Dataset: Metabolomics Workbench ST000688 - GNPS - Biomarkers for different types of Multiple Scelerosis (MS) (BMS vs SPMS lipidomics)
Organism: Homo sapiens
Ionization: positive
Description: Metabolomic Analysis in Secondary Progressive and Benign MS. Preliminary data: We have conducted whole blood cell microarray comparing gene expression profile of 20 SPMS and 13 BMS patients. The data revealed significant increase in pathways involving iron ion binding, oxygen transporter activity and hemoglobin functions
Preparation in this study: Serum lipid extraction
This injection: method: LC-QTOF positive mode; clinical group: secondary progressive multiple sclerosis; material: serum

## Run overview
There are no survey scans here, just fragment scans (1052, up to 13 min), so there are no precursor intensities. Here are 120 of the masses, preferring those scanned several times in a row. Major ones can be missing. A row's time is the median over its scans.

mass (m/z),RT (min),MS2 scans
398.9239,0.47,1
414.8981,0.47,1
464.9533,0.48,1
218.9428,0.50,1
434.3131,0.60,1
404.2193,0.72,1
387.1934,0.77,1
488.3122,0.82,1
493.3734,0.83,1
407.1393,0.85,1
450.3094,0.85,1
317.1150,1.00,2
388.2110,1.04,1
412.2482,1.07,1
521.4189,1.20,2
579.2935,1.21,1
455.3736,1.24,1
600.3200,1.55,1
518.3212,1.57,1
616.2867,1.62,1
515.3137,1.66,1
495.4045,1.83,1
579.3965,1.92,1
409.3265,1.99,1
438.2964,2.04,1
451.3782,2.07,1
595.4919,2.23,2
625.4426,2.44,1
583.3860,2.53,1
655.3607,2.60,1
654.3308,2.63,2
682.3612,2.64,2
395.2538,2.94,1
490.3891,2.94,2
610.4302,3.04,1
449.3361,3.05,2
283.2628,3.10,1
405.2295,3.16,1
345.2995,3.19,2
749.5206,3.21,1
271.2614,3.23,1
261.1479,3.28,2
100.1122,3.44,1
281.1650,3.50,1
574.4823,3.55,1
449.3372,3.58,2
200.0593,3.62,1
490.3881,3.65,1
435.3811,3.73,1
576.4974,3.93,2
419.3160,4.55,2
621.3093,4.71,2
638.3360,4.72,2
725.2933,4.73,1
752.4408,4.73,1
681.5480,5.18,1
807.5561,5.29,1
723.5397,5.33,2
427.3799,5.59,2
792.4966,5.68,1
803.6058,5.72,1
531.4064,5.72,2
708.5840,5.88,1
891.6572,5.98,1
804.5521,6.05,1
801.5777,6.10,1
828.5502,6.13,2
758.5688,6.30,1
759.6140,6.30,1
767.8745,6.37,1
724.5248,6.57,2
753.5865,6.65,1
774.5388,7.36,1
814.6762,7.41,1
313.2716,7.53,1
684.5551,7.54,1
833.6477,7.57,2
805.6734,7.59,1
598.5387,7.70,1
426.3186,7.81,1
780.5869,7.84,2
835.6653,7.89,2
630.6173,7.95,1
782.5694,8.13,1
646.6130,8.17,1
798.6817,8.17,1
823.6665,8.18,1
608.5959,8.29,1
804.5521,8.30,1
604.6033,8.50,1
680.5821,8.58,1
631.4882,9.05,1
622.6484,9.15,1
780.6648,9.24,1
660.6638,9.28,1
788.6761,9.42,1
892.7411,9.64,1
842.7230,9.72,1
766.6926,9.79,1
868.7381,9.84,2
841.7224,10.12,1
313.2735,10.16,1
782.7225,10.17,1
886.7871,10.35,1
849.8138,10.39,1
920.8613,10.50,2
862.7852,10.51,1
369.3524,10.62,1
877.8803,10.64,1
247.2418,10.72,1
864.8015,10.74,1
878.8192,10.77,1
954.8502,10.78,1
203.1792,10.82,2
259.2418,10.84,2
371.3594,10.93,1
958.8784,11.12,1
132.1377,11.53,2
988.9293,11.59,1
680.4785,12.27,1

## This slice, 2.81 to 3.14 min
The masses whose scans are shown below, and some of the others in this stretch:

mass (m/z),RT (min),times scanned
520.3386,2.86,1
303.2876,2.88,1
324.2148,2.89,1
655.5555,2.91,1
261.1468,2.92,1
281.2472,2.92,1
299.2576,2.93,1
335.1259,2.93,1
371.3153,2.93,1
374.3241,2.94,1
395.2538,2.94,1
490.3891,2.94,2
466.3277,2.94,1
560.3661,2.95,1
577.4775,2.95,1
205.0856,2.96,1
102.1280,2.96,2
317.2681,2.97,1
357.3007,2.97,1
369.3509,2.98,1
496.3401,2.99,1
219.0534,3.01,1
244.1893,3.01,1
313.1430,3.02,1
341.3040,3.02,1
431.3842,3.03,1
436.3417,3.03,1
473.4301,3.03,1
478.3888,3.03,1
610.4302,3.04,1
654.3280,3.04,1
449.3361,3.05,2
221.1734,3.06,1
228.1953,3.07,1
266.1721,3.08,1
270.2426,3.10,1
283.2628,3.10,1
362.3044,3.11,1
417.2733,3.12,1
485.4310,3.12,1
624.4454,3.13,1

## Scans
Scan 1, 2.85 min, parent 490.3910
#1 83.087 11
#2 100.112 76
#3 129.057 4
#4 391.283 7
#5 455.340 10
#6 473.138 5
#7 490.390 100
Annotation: Ion C30H52NO4+, likely [M+H]+ of C30H51NO4; structure open. (p = 0.84).
Fragment ions:
490.390 = precursor
391.283 = C24H39O4+
100.112 = C6H14N+

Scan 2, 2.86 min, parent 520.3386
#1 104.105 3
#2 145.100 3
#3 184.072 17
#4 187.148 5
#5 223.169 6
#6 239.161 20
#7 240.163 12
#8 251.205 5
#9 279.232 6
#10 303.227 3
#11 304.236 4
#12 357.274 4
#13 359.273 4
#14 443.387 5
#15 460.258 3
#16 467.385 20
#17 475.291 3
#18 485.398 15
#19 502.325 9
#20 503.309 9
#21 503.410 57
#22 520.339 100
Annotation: Ion formula probably C26H51NO7P+.

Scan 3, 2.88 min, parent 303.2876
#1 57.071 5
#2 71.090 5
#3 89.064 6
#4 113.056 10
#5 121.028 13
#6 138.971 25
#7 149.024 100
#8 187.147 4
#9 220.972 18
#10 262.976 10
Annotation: Ion formula probably C18H39O3+. A better scan would help confirm this.

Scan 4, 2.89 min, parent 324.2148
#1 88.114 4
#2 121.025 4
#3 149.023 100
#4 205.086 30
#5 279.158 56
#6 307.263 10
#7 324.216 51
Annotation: Ion C18H30NO4+, likely [M+NH4]+ of C18H26O4; structure open. A better scan would help confirm this. (p = 0.79).
Fragment ions:
324.216 = precursor
279.158 = C16H23O4+
149.023 = C8H5O3+

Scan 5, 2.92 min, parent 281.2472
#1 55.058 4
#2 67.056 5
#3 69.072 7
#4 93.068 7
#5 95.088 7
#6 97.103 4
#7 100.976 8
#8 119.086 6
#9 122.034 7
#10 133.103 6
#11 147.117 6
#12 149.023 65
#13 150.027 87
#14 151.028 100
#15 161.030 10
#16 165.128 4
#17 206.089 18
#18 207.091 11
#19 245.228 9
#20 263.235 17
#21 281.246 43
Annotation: Composition C18H33O2+; not identified further. A better scan would help confirm this. Some main peaks are unassigned, so the spectrum may be mixed.

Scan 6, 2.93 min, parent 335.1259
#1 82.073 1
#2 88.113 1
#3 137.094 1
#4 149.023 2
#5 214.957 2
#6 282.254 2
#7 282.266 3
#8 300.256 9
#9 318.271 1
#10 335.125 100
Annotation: Ion formula probably C19H20NaO4+. A better scan would help confirm this.

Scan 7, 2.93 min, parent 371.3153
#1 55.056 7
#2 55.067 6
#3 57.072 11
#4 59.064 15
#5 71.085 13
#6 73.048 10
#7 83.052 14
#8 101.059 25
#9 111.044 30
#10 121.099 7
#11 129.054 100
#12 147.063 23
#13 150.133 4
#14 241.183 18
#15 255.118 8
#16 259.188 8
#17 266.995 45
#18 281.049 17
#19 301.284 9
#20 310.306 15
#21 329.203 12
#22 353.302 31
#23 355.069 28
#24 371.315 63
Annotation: Neutral losses: H2O to 353.302. Small ions: 71.085 C5H11+.

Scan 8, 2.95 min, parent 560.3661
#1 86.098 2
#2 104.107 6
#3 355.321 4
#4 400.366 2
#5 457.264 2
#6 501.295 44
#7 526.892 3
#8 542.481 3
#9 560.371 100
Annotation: Ion C27H56NNaO7P+, likely [M+Na]+ of C27H56NO7P; structure open. (p = 0.93). Likely class: Glycerophospholipids.
Fragment ions:
560.371 = precursor
501.295 = C24H47NaO7P+
355.321 = C22H43O3+
104.107 = C5H14NO+

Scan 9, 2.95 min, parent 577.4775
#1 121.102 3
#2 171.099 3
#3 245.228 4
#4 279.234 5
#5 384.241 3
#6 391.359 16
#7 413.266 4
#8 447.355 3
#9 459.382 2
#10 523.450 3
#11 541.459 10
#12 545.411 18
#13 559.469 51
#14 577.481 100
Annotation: Ion C36H65O5+, likely [M+H]+ of C36H64O5; structure open. A better scan would help confirm this. (p = 0.76).
Fragment ions:
577.481 = precursor
559.469 = C36H63O4+
541.459 = C36H61O3+
523.450 = C36H59O2+
459.382 = C30H51O3+
391.359 = C26H47O2+
121.102 = C9H13+

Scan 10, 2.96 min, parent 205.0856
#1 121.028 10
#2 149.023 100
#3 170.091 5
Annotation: [M+H-H2O]+ of C12H14O4; probably Monobutyl phthalate, CCCCOC(=O)c1ccccc1C(=O)O or a near isomer. (p = 0.85). Likely class: Benzene and substituted derivatives.
Fragment ions:
149.023 = C8H5O3+
121.028 = C7H5O2+
Chance of each structure for C12H14O4 [M+H-H2O]+:
43% Monobutyl phthalate, CCCCOC(=O)c1ccccc1C(=O)O
57% something else

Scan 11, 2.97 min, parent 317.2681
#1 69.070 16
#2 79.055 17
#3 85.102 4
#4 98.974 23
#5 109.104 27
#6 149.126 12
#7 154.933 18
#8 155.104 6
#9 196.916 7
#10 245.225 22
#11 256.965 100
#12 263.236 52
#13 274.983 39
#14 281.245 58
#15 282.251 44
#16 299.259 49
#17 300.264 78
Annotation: Ion C18H37O4+, likely [M+H]+ of C18H36O4; structure open. (p = 0.85). Likely class: Fatty Acyls.
Fragment ions:
299.259 = C18H35O3+
281.245 = C18H33O2+
263.236 = C18H31O+
245.225 = C18H29+
85.102 = C6H13+
79.055 = C6H7+
69.070 = C5H9+

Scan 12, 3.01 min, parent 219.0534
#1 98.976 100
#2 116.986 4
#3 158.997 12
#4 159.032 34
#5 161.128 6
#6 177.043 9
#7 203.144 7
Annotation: Likely metal adduct ion. (p = 0.60)

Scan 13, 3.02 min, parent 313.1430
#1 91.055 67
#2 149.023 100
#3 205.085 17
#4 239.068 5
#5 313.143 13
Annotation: Tentatively Benzyl butyl phthalate, CCCCOC(=O)c1ccccc1C(=O)OCc1ccccc1 or a related isomer (C19H20O4, [M+H]+). (p = 0.58).
Fragment ions:
313.143 = precursor
205.085 = C12H13O3+
149.023 = C8H5O3+
91.055 = C7H7+

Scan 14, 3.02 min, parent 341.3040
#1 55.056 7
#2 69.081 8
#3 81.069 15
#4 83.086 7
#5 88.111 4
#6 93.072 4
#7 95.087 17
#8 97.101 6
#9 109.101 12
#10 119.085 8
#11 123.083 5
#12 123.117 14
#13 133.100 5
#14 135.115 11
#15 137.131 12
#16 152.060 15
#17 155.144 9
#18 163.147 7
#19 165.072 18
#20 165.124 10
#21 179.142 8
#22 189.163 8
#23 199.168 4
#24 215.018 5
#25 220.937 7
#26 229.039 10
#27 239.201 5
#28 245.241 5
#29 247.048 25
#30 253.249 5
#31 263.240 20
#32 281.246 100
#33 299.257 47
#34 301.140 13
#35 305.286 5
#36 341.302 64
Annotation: Ion C21H41O3+, likely [M+H]+ of C21H40O3; structure open. (p = 0.71).
Fragment ions:
341.302 = precursor
299.257 = C18H35O3+
281.246 = C18H33O2+
239.201 = C15H27O2+
199.168 = C12H23O2+
179.142 = C12H19O+
163.147 = C12H19+
155.144 = C10H19O+
133.100 = C10H13+
123.117 = C9H15+
119.085 = C9H11+
109.101 = C8H13+
97.101 = C7H13+
95.087 = C7H11+
83.086 = C6H11+
81.069 = C6H9+

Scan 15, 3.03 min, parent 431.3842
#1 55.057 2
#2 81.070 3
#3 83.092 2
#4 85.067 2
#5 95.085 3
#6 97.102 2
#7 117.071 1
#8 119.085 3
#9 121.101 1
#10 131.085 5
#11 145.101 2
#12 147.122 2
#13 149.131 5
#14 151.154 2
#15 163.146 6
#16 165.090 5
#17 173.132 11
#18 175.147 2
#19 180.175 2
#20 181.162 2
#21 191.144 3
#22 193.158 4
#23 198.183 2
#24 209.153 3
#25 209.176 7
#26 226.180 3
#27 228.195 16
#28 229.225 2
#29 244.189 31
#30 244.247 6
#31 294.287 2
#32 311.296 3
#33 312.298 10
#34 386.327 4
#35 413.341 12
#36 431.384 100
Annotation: Neutral losses: C2H7N to 386.327. Small ions: 173.132 C13H17+, 145.101 C11H13+, 97.102 C7H13+, 81.070 C6H9+.

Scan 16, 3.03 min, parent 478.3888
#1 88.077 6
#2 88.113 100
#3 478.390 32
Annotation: Ion formula probably C29H52NO4+. (p = 0.85).
Fragment ions:
478.390 = precursor
88.113 = C5H14N+

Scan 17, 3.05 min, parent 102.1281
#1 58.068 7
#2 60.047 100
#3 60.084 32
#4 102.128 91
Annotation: Ion formula probably C6H16N+.

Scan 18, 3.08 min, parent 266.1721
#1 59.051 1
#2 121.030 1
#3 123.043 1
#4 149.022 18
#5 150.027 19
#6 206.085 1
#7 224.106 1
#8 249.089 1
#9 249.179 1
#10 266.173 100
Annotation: Composition C13H25NNaO3+; not identified further. This ion alone may not settle the call.

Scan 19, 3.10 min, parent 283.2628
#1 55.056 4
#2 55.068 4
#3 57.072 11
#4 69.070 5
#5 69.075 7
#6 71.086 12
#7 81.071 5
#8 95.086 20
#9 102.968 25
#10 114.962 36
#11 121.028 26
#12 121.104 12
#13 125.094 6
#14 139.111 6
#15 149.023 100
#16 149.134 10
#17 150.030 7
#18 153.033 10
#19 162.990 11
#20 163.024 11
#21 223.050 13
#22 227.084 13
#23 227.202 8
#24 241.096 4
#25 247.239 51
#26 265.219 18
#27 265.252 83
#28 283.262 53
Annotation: Composition C18H35O2+; not identified further. Possibly formed in the source.

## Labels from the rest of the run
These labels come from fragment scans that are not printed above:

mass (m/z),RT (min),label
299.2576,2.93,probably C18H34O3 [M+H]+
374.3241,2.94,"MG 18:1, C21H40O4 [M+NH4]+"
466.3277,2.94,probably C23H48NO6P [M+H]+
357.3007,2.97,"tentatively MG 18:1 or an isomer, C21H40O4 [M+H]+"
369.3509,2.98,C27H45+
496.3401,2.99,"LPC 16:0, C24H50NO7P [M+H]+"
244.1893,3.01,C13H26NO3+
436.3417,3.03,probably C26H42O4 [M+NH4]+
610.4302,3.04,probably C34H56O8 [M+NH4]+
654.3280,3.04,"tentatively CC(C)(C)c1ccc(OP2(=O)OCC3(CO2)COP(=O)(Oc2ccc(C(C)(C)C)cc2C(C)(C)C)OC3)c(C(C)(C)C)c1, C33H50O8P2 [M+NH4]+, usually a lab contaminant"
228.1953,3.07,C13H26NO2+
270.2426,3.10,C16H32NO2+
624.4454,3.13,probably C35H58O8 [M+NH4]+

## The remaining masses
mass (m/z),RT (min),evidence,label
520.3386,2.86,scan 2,tentatively C26H51NO7P+
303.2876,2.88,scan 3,tentatively C18H39O3+
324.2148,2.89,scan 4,probably C18H26O4 [M+NH4]+
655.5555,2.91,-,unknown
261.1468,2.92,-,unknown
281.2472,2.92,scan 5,probably C18H33O2+ (the spectrum may be mixed)
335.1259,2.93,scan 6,tentatively C19H20NaO4+
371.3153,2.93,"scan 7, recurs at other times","unknown (perhaps background, or a peak's tail)"
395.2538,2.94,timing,probably [M+K]+ of the molecule that gives 374.3241 (MG 18:1)
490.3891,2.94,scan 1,probably C30H51NO4 [M+H]+
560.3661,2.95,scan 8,probably C27H56NO7P [M+Na]+
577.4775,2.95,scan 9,probably C36H64O5 [M+H]+
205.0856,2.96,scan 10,"likely Monobutyl phthalate or an isomer, C12H14O4 [M+H-H2O]+, usually a lab contaminant"
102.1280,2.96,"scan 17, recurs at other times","tentatively C6H16N+ (perhaps background, or a peak's tail)"
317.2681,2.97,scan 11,probably C18H36O4 [M+H]+
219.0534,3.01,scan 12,probably a metal adduct ion
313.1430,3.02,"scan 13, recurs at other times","tentatively Benzyl butyl phthalate or an isomer, C19H20O4 [M+H]+, usually a lab contaminant (perhaps background, or a peak's tail)"
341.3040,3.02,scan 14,probably C21H40O3 [M+H]+
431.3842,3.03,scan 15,unknown
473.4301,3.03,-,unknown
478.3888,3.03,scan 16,tentatively C29H52NO4+
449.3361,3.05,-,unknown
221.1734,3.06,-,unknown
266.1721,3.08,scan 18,probably C13H25NNaO3+
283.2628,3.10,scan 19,probably C18H35O2+
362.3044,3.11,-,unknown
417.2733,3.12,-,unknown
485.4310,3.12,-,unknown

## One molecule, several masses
- At 2.94 min, 2 masses probably come from one molecule, MG 18:1 (C21H40O4): 374.3241 [M+NH4]+ and 395.2538 [M+K]+.